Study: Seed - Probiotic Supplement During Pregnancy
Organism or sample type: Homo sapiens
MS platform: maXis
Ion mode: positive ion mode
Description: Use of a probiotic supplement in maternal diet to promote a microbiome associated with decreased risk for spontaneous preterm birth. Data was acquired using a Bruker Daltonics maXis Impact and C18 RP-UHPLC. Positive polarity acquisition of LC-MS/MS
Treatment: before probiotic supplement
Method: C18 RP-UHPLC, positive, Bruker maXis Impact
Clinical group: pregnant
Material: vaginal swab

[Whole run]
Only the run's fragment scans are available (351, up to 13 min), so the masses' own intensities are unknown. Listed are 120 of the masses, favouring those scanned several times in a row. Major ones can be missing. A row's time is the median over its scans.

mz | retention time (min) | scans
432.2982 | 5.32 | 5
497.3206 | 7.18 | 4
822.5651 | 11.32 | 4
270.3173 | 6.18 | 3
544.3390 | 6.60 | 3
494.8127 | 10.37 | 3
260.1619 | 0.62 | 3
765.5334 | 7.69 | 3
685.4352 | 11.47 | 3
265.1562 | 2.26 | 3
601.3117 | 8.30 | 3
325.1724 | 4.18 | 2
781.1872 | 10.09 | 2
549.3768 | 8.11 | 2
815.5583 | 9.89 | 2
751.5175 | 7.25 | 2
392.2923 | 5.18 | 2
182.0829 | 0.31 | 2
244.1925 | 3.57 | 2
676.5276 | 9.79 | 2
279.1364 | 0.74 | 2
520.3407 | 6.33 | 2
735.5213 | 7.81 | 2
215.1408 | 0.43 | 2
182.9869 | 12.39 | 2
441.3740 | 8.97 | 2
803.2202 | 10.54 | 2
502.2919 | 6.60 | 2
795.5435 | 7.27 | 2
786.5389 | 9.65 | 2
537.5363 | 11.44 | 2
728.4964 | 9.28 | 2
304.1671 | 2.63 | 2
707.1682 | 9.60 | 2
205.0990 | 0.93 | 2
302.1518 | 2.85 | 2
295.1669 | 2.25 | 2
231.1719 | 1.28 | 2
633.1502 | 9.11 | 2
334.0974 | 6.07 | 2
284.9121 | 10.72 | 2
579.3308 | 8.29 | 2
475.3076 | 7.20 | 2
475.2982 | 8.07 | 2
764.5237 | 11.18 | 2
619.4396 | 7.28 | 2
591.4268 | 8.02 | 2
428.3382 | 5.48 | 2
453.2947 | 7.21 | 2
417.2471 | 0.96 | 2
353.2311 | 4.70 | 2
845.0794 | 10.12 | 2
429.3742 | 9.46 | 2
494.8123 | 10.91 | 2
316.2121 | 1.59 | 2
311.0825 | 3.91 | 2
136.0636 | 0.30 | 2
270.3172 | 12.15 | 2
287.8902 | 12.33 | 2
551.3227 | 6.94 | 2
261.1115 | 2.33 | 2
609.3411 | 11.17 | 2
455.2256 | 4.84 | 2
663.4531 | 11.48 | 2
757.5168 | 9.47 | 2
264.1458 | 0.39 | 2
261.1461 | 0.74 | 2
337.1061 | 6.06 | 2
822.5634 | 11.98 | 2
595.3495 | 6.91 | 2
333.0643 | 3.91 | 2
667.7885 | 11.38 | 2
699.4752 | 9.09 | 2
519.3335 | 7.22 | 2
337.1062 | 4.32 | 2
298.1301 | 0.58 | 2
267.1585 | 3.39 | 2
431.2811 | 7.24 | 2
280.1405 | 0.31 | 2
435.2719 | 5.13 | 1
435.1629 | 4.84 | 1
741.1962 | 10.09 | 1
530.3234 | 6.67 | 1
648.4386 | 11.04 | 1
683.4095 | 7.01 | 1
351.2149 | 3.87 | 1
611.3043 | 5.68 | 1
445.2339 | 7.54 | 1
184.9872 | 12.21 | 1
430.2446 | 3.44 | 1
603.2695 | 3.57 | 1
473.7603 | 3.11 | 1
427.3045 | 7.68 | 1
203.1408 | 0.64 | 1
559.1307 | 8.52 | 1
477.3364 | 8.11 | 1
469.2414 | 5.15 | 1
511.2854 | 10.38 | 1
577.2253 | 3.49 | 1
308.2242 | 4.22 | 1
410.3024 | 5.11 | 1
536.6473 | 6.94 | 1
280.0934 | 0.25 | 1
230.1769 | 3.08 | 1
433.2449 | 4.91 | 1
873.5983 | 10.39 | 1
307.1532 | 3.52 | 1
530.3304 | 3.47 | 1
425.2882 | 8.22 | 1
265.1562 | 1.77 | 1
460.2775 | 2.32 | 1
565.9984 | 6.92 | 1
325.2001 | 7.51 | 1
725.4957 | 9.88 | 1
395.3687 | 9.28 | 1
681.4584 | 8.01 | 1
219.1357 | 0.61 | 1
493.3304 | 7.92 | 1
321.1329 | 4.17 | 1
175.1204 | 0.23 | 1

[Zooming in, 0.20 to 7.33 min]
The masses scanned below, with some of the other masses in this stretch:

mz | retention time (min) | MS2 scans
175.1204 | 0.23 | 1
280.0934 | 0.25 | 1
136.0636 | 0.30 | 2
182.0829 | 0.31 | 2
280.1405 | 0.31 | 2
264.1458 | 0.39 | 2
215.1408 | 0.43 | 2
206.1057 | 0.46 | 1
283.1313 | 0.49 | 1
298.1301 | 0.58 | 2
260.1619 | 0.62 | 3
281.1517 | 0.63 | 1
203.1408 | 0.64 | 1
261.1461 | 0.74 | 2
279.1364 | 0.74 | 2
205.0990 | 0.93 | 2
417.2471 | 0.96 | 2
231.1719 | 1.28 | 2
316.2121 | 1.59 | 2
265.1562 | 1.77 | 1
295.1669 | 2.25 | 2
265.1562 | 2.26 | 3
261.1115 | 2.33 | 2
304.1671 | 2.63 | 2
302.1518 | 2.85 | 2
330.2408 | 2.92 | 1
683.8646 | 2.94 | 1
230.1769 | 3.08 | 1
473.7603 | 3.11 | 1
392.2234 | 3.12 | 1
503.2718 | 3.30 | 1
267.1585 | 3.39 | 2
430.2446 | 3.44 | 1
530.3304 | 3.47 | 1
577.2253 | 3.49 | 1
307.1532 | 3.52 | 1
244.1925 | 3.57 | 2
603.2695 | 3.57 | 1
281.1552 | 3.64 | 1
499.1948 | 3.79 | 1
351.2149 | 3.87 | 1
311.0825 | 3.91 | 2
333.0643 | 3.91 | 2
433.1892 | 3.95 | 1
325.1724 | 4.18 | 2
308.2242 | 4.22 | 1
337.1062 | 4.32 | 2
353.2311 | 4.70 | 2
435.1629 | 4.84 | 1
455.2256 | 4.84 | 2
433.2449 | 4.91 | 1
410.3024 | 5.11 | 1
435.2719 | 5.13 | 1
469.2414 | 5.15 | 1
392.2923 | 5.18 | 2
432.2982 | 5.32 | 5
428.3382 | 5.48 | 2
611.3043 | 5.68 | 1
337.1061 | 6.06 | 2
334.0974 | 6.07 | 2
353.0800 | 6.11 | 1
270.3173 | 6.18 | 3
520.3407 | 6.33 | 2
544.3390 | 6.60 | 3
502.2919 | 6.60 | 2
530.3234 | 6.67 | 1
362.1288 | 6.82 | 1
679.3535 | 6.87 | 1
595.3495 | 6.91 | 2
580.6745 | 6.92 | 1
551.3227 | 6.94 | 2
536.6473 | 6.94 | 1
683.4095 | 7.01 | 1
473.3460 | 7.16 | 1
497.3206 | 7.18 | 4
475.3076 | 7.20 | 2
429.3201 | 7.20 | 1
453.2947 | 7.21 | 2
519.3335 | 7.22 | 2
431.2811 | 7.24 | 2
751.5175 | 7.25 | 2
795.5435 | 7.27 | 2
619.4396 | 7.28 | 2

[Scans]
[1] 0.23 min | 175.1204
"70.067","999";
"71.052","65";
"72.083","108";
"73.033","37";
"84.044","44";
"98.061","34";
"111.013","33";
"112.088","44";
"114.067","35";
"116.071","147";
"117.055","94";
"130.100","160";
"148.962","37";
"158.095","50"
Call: Likely Arginine, NC(N)=NCCCC(N)C(=O)O (C6H14N4O2, [M+H]+). (p = 0.83).
Chance of each structure for C6H14N4O2 [M+H]+: Arginine, NC(N)=NCCCC(N)C(=O)O: 0.83; not listed: 0.17
Annotated peaks: m/z 70.067 C4H8N+ (C2H7N3O2 lost); m/z 84.044 C4H6NO+ (C2H9N3O lost); m/z 112.088 C5H10N3+ (CH5NO2 lost); m/z 116.071 C5H10NO2+ (*CCCC(N)C(=O)O); m/z 130.100 C5H12N3O+ (CH3NO lost); m/z 158.095 C6H12N3O2+ (NH3 lost)

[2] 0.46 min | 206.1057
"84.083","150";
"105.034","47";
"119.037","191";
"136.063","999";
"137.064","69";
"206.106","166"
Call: [M+H]+ of C9H11N5O; best candidate, uncertain: 9-(tetrahydrofuryl)adenine, Nc1ncnc2c1ncn2C1CCCO1. (p = 0.52).
Chance of each structure for C9H11N5O [M+H]+: 9-(tetrahydrofuryl)adenine, Nc1ncnc2c1ncn2C1CCCO1: 0.52; not listed: 0.48
Annotated peaks: m/z 119.037 C5H3N4+ (C4H9NO lost); m/z 136.063 C5H6N5+ (C4H6O lost); m/z 206.106 precursor

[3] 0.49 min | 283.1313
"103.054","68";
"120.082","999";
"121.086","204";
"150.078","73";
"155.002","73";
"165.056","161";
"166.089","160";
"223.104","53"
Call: C13H19N2O5+; most likely C13H18N2O5 as [M+H]+. No structure assigned. (p = 0.89). Likely class: Carboxylic acids and derivatives.
Chance of each structure for C13H18N2O5 [M+H]+: Thr-Tyr, CC(O)C(N)C(=O)NC(Cc1ccc(O)cc1)C(=O)O: 0.11; not listed: 0.89
Annotated peaks: m/z 103.054 C8H7+ (C5H12N2O5 lost); m/z 120.082 C8H10N+ (C5H9NO5 lost); m/z 150.078 C5H12NO4+ (C8H7NO lost); m/z 165.056 C9H9O3+ (C4H10N2O2 lost); m/z 166.089 C9H12NO2+ (C4H7NO3 lost)

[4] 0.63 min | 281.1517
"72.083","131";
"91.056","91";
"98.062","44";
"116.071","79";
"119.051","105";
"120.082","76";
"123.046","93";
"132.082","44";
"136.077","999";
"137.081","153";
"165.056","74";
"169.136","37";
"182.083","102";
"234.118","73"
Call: [M+H]+ of C14H20N2O4; a weak lead is Val-Tyr, CC(C)C(N)C(=O)NC(Cc1ccc(O)cc1)C(=O)O or something close to it. (p = 0.67).
Chance of each structure for C14H20N2O4 [M+H]+: Val-Tyr, CC(C)C(N)C(=O)NC(Cc1ccc(O)cc1)C(=O)O: 0.21; Tyrosyl-Valine, CC(C)C(NC(=O)C(N)Cc1ccc(O)cc1)C(=O)O: 0.05; not listed: 0.74
Annotated peaks: m/z 72.083 C4H10N+; m/z 91.056 C7H7+ (C7H14N2O4 lost); m/z 98.062 C5H8NO+ (C9H13NO3 lost); m/z 116.071 C5H10NO2+ (C9H11NO2 lost); m/z 119.051 C8H7O+ (C6H14N2O3 lost); m/z 120.082 C8H10N+ (C6H11NO4 lost); m/z 123.046 C7H7O2+ (C7H14N2O2 lost); m/z 132.082 C9H10N+ (C5H11NO4 lost); m/z 136.077 C8H10NO+ (C6H11NO3 lost); m/z 165.056 C9H9O3+ (C5H12N2O lost); m/z 182.083 C9H12NO3+ (C5H9NO lost)

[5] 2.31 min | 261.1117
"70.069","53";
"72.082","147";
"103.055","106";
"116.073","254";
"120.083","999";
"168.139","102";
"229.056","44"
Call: By mass alone: 116.073 C5H10NO2+, 72.082 C4H10N+.

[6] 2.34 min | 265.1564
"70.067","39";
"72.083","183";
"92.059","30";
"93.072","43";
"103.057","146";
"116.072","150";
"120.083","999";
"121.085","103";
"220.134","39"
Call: [M+H]+ of C14H20N2O3; probably Phenylalanylvaline, CC(C)C(NC(=O)C(N)Cc1ccccc1)C(=O)O or a near isomer. (p = 0.83).
Chance of each structure for C14H20N2O3 [M+H]+: Phenylalanylvaline, CC(C)C(NC(=O)C(N)Cc1ccccc1)C(=O)O: 0.38; not listed: 0.62
Annotated peaks: m/z 93.072 C7H9+ (C7H12N2O3 lost); m/z 103.057 C8H7+ (C6H14N2O3 lost); m/z 116.072 C5H10NO2+ (C9H11NO lost); m/z 120.083 C8H10N+ (C6H11NO3 lost)

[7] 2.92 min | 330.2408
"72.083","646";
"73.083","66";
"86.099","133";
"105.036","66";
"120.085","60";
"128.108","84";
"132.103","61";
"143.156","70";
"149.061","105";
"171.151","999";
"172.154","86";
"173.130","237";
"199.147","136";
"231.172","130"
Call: C16H32N3O4+; most likely C16H31N3O4 as [M+H]+. No structure assigned. (p = 0.94).
Chance of each structure for C16H31N3O4 [M+H]+: Val-Val-Leu, CC(C)CC(NC(=O)C(NC(=O)C(N)C(C)C)C(C)C)C(=O)O: 0.29; Val-Val-Ile, CCC(C)C(NC(=O)C(NC(=O)C(N)C(C)C)C(C)C)C(=O)O: 0.18; not listed: 0.53
Annotated peaks: m/z 72.083 C4H10N+; m/z 86.099 C5H12N+; m/z 128.108 C7H14NO+; m/z 132.103 C6H14NO2+ (C10H18N2O2 lost); m/z 143.156 C8H19N2+ (C8H13NO4 lost); m/z 149.061 C9H9O2+; m/z 171.151 C9H19N2O+ (C7H13NO3 lost); m/z 173.130 C8H17N2O2+ (C8H15NO2 lost); m/z 199.147 C10H19N2O2+ (C6H13NO2 lost); m/z 231.172 C11H23N2O3+ (C5H9NO lost)

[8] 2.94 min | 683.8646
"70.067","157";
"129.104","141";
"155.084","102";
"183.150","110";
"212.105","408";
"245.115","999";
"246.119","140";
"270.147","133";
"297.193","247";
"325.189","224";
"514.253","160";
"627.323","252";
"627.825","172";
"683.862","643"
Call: By mass alone: 70.067 C4H8N+. Commonly read as 70.067 (proline immonium), though other structures fit.

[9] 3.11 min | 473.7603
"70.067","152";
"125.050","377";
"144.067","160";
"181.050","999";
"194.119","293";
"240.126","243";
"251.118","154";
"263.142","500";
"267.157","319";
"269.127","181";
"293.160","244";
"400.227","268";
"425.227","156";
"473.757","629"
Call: By mass alone: 70.067 C4H8N+. Commonly read as 70.067 (proline immonium), though other structures fit.

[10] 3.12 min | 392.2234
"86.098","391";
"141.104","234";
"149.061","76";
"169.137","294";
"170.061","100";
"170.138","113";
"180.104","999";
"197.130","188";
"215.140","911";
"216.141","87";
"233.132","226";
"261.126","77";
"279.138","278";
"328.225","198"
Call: By mass alone: 169.137 C9H17N2O+, 86.098 C5H12N+. Commonly read as 86.098 (leucine or isoleucine immonium), though other structures fit.

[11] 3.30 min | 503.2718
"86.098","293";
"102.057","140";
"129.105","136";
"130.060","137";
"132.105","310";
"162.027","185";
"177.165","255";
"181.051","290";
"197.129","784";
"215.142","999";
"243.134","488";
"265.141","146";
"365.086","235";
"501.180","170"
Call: C22H39N4O9+; most likely C22H38N4O9 as [M+H]+. No structure assigned. (p = 0.89). Likely class: Polypeptides. A better scan would help confirm this.
Chance of each structure for C22H38N4O9 [M+H]+: CC(C)CC(N)C(=O)NC(CCC(=O)O)C(=O)NC(CCC(=O)O)C(=O)NC(CC(C)C)C(=O)O: 0.13; not listed: 0.87
Annotated peaks: m/z 86.098 C5H12N+; m/z 102.057 C4H8NO2+; m/z 130.060 C4H8N3O2+; m/z 132.105 C6H14NO2+; m/z 177.165 C13H21+; m/z 197.129 C10H17N2O2+; m/z 215.142 C10H19N2O3+; m/z 265.141 C10H21N2O6+

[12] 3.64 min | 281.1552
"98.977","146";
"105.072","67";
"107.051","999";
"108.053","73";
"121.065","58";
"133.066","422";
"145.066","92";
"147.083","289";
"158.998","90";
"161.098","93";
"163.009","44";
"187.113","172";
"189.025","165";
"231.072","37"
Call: Best ion formula, uncertain: C19H21O2+. (p = 0.70).
Annotated peaks: m/z 105.072 C8H9+ (C11H12O2 lost); m/z 107.051 C7H7O+ (C12H14O lost); m/z 121.065 C8H9O+ (C11H12O lost); m/z 133.066 C9H9O+ (C10H12O lost); m/z 145.066 C10H9O+ (C9H12O lost); m/z 147.083 C10H11O+ (C9H10O lost); m/z 161.098 C11H13O+ (C8H8O lost); m/z 187.113 C13H15O+ (C6H6O lost)

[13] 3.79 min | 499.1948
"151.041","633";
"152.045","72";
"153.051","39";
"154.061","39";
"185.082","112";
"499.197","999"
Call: Ranked ion formulas (unconfirmed): C25H32NaO9+, score 0.11.

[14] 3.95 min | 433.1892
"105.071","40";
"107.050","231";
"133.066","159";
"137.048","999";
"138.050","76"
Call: Ranked ion formulas (unconfirmed): C24H25N4O4+, score 0.12.

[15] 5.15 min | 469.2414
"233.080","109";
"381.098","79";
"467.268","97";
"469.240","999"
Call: Best ion formula, uncertain: C22H38NaO9+. This ion alone may not settle the call.

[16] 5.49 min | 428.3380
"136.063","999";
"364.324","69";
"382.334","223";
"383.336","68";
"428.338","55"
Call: Best ion formula, uncertain: C24H46NO5+. A better scan would help confirm this. Some main peaks are unassigned, so the spectrum may be mixed.

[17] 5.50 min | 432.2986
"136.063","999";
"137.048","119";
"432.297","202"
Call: C23H38N5O3+; most likely C23H37N5O3 as [M+H]+. No structure assigned. A better scan would help confirm this. (p = 0.86).
Chance of each structure for C23H37N5O3 [M+H]+: O=C(O)CCCCCCCCCCCCCCCCC(=O)Nc1ncnc2nc[nH]c12 (in silico): 0.12; not listed: 0.88
Annotated peaks: m/z 136.063 C5H6N5+; m/z 432.297 precursor

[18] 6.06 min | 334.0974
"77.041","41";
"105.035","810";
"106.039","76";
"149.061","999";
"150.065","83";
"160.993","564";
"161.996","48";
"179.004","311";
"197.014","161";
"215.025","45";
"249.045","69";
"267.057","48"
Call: Unassigned.

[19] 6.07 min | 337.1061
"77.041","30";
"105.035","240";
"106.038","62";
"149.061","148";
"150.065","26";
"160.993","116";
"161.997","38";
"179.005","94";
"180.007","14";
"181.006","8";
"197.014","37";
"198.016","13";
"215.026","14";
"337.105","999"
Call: Likely Diethylene glycol dibenzoate, O=C(OCCOCCOC(=O)c1ccccc1)c1ccccc1 (C18H18O5, [M+Na]+). (p = 0.86). Likely class: Benzene and substituted derivatives.
Chance of each structure for C18H18O5 [M+Na]+: Diethylene glycol dibenzoate, O=C(OCCOCCOC(=O)c1ccccc1)c1ccccc1: 0.86; not listed: 0.14
Annotated peaks: m/z 77.041 C6H5+ phenyl; m/z 105.035 C7H5O+ benzoyl; m/z 149.061 C9H9O2+ (*CCOC(=O)c1ccccc1); m/z 337.105 precursor

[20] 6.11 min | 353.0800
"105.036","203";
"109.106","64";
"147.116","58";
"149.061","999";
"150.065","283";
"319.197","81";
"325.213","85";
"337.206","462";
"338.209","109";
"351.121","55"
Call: Elutes with scan 19, and together they fit one molecule, C18H18O5, as [M+Na]+ there and [M+K]+ here. Likely Diethylene glycol dibenzoate, O=C(OCCOCCOC(=O)c1ccccc1)c1ccccc1 (C18H18O5, [M+K]+). (p = 0.81).
Chance of each structure for C18H18O5 [M+K]+: Diethylene glycol dibenzoate, O=C(OCCOCCOC(=O)c1ccccc1)c1ccccc1: 0.81; not listed: 0.19
Annotated peaks: m/z 105.036 C7H5O+ benzoyl; m/z 149.061 C9H9O2+ (*CCOC(=O)c1ccccc1)

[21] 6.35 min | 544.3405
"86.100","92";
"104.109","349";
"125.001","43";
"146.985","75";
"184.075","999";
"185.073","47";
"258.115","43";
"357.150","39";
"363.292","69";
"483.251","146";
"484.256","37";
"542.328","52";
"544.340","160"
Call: Probably LPC 20:4, C28H50NO7P, as [M+H]+. (p = 0.72).
Annotated peaks: m/z 104.109 C5H14NO+; m/z 125.001 C2H6O4P+; m/z 146.985 C4H4O4P+; m/z 363.292 C23H39O3+ (C5H12NO4P lost); m/z 544.340 precursor

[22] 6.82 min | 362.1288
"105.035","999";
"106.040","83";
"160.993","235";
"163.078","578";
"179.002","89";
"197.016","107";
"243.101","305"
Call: No confident match or formula.

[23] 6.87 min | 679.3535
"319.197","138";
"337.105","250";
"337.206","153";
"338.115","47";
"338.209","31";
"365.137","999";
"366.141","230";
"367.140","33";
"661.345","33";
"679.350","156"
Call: Ranked ion formulas (unconfirmed): C36H55O10S+, score 0.35.

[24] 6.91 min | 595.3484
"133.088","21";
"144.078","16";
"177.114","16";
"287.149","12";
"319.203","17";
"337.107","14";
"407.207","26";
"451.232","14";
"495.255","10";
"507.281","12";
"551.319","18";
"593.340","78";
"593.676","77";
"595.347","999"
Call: No confident match or formula.

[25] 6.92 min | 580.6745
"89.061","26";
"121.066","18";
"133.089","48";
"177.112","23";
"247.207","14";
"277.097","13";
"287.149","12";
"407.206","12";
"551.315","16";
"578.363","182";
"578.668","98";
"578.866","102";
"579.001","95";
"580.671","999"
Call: By mass alone: 89.061 C4H9O2+.

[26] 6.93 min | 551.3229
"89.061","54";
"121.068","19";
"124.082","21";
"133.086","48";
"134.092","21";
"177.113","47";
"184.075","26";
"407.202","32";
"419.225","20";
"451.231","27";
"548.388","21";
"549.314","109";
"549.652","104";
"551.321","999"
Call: By mass alone: 89.061 C4H9O2+. Commonly read as 89.061 (polyethylene glycol unit), though other structures fit.

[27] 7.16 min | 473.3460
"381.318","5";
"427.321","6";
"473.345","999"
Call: Best ion formula, uncertain: C24H50NaO7+. A better scan would help confirm this.

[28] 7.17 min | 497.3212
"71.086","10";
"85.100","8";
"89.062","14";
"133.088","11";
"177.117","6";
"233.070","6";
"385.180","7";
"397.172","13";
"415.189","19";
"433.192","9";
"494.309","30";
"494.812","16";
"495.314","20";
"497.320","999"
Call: By mass alone: 89.062 C4H9O2+, 85.100 C6H13+, 71.086 C5H11+. Commonly read as 89.062 (polyethylene glycol unit), though other structures fit.

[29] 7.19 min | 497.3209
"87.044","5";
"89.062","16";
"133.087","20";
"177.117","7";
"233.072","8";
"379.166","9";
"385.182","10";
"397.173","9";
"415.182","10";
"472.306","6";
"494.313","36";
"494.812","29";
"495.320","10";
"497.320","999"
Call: By mass alone: 89.062 C4H9O2+, 87.044 C4H7O2+. Commonly read as 89.062 (polyethylene glycol unit), though other structures fit.

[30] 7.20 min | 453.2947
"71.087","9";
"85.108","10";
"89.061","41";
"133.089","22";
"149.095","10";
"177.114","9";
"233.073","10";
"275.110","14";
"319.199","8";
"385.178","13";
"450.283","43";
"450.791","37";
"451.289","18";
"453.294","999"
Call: By mass alone: 89.061 C4H9O2+, 71.087 C5H11+. Commonly read as 89.061 (polyethylene glycol unit), though other structures fit.

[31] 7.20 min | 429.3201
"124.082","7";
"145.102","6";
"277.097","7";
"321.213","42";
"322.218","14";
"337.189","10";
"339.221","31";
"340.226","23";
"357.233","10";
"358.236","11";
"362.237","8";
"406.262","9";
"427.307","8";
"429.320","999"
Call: Best ion formula, uncertain: C22H46NaO6+. A better scan would help confirm this.

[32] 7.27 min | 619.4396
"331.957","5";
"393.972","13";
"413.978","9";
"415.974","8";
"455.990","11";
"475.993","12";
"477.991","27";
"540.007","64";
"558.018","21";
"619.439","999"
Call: The ion is C31H64NaO10+. This ion alone may not settle the call.

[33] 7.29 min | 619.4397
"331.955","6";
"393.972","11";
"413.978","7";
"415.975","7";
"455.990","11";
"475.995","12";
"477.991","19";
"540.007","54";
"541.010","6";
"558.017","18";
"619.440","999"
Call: The ion is C31H64NaO10+. This ion alone may not settle the call.

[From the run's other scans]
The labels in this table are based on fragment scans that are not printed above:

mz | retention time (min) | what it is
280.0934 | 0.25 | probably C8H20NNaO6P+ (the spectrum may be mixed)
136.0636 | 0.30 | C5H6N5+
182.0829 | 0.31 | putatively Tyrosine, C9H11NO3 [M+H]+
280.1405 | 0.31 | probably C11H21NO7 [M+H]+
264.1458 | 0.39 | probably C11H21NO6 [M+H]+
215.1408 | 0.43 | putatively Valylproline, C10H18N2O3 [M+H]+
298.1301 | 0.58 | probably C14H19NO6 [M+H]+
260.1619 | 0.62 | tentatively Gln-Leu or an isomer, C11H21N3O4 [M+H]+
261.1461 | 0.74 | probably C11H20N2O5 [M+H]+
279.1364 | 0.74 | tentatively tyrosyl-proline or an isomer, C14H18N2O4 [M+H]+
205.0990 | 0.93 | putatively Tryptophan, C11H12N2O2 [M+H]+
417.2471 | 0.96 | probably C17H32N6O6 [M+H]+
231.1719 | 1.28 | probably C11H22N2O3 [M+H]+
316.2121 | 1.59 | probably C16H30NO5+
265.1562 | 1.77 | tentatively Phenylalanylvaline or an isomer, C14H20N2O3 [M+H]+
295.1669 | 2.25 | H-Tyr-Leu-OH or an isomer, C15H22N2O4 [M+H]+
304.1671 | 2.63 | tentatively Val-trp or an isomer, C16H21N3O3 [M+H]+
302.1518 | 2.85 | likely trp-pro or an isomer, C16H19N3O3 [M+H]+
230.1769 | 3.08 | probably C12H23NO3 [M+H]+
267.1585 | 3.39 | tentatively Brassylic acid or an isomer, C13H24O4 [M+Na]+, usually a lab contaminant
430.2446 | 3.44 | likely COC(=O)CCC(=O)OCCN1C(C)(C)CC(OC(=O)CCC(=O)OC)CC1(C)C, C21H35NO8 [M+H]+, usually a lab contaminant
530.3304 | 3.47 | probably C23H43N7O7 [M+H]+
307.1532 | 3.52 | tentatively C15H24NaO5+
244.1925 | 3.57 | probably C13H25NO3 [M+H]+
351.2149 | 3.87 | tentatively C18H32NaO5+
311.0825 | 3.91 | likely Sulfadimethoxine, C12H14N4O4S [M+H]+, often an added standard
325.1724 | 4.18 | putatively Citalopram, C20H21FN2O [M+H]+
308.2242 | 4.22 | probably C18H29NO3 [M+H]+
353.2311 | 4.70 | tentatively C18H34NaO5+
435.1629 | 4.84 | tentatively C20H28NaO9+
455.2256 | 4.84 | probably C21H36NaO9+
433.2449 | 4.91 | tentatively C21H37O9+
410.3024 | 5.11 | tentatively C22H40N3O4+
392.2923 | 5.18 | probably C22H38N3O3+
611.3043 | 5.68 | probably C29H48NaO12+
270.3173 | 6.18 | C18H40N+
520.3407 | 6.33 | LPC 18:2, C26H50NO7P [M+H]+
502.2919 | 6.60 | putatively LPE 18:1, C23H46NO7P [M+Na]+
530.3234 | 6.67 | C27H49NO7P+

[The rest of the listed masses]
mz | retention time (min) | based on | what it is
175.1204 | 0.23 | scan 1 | likely Arginine, C6H14N4O2 [M+H]+
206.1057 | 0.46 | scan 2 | tentatively 9-(tetrahydrofuryl)adenine, C9H11N5O [M+H]+
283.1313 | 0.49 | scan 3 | probably C13H18N2O5 [M+H]+
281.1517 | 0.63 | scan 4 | tentatively Val-Tyr or an isomer, C14H20N2O4 [M+H]+
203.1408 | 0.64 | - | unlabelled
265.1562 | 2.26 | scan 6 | likely Phenylalanylvaline or an isomer, C14H20N2O3 [M+H]+
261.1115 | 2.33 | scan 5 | unlabelled
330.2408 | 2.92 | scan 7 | probably C16H31N3O4 [M+H]+
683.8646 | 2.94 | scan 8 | unlabelled
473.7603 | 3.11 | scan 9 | unlabelled
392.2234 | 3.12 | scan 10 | unlabelled
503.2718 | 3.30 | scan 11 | probably C22H38N4O9 [M+H]+
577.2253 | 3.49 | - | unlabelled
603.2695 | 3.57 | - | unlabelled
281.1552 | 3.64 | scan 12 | tentatively C19H21O2+
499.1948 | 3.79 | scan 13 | unlabelled
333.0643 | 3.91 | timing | probably [M+Na]+ of the molecule that gives 311.0825 (likely Sulfadimethoxine), often an added standard
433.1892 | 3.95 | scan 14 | unlabelled
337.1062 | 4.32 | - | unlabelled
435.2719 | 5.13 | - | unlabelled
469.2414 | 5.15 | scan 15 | tentatively C22H38NaO9+
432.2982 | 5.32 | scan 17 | probably C23H37N5O3 [M+H]+
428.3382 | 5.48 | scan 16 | tentatively C24H46NO5+ (the spectrum may be mixed)
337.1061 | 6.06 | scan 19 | likely Diethylene glycol dibenzoate, C18H18O5 [M+Na]+, usually a lab contaminant
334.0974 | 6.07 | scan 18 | unlabelled
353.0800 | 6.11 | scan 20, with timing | probably [M+K]+ of the molecule that gives 337.1061 (likely Diethylene glycol dibenzoate), usually a lab contaminant
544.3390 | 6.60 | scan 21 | likely LPC 20:4, C28H50NO7P [M+H]+
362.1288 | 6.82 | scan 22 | unlabelled
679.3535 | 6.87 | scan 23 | unlabelled
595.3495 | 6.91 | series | probably an ethoxylated polymer, in a series with steps of C2H4O
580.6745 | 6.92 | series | probably an ethoxylated polymer, in a series with steps of C2H4O
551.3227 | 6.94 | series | probably an ethoxylated polymer, in a series with steps of C2H4O
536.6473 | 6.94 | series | probably an ethoxylated polymer, in a series with steps of C2H4O
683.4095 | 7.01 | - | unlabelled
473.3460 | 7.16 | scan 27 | tentatively C24H50NaO7+
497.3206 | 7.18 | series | probably an ethoxylated polymer, in a series with steps of C2H4O
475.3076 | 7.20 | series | probably an ethoxylated polymer, in a series with steps of C2H4O
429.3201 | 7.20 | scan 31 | tentatively C22H46NaO6+
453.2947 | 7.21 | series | probably an ethoxylated polymer, in a series with steps of C2H4O
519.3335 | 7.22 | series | probably an ethoxylated polymer, in a series with steps of C2H4O
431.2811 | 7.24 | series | probably an ethoxylated polymer, in a series with steps of C2H4O
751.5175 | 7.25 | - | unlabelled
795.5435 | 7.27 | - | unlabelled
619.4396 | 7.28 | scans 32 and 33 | probably C31H64NaO10+

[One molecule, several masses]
- At 3.91 min, 2 masses probably come from one molecule, likely Sulfadimethoxine (C12H14N4O4S), often an added standard: 311.0825 [M+H]+ and 333.0643 [M+Na]+.
- At 6.06 min, 2 masses probably come from one molecule, likely Diethylene glycol dibenzoate (C18H18O5), usually a lab contaminant: 337.1061 [M+Na]+ and 353.0800 [M+K]+.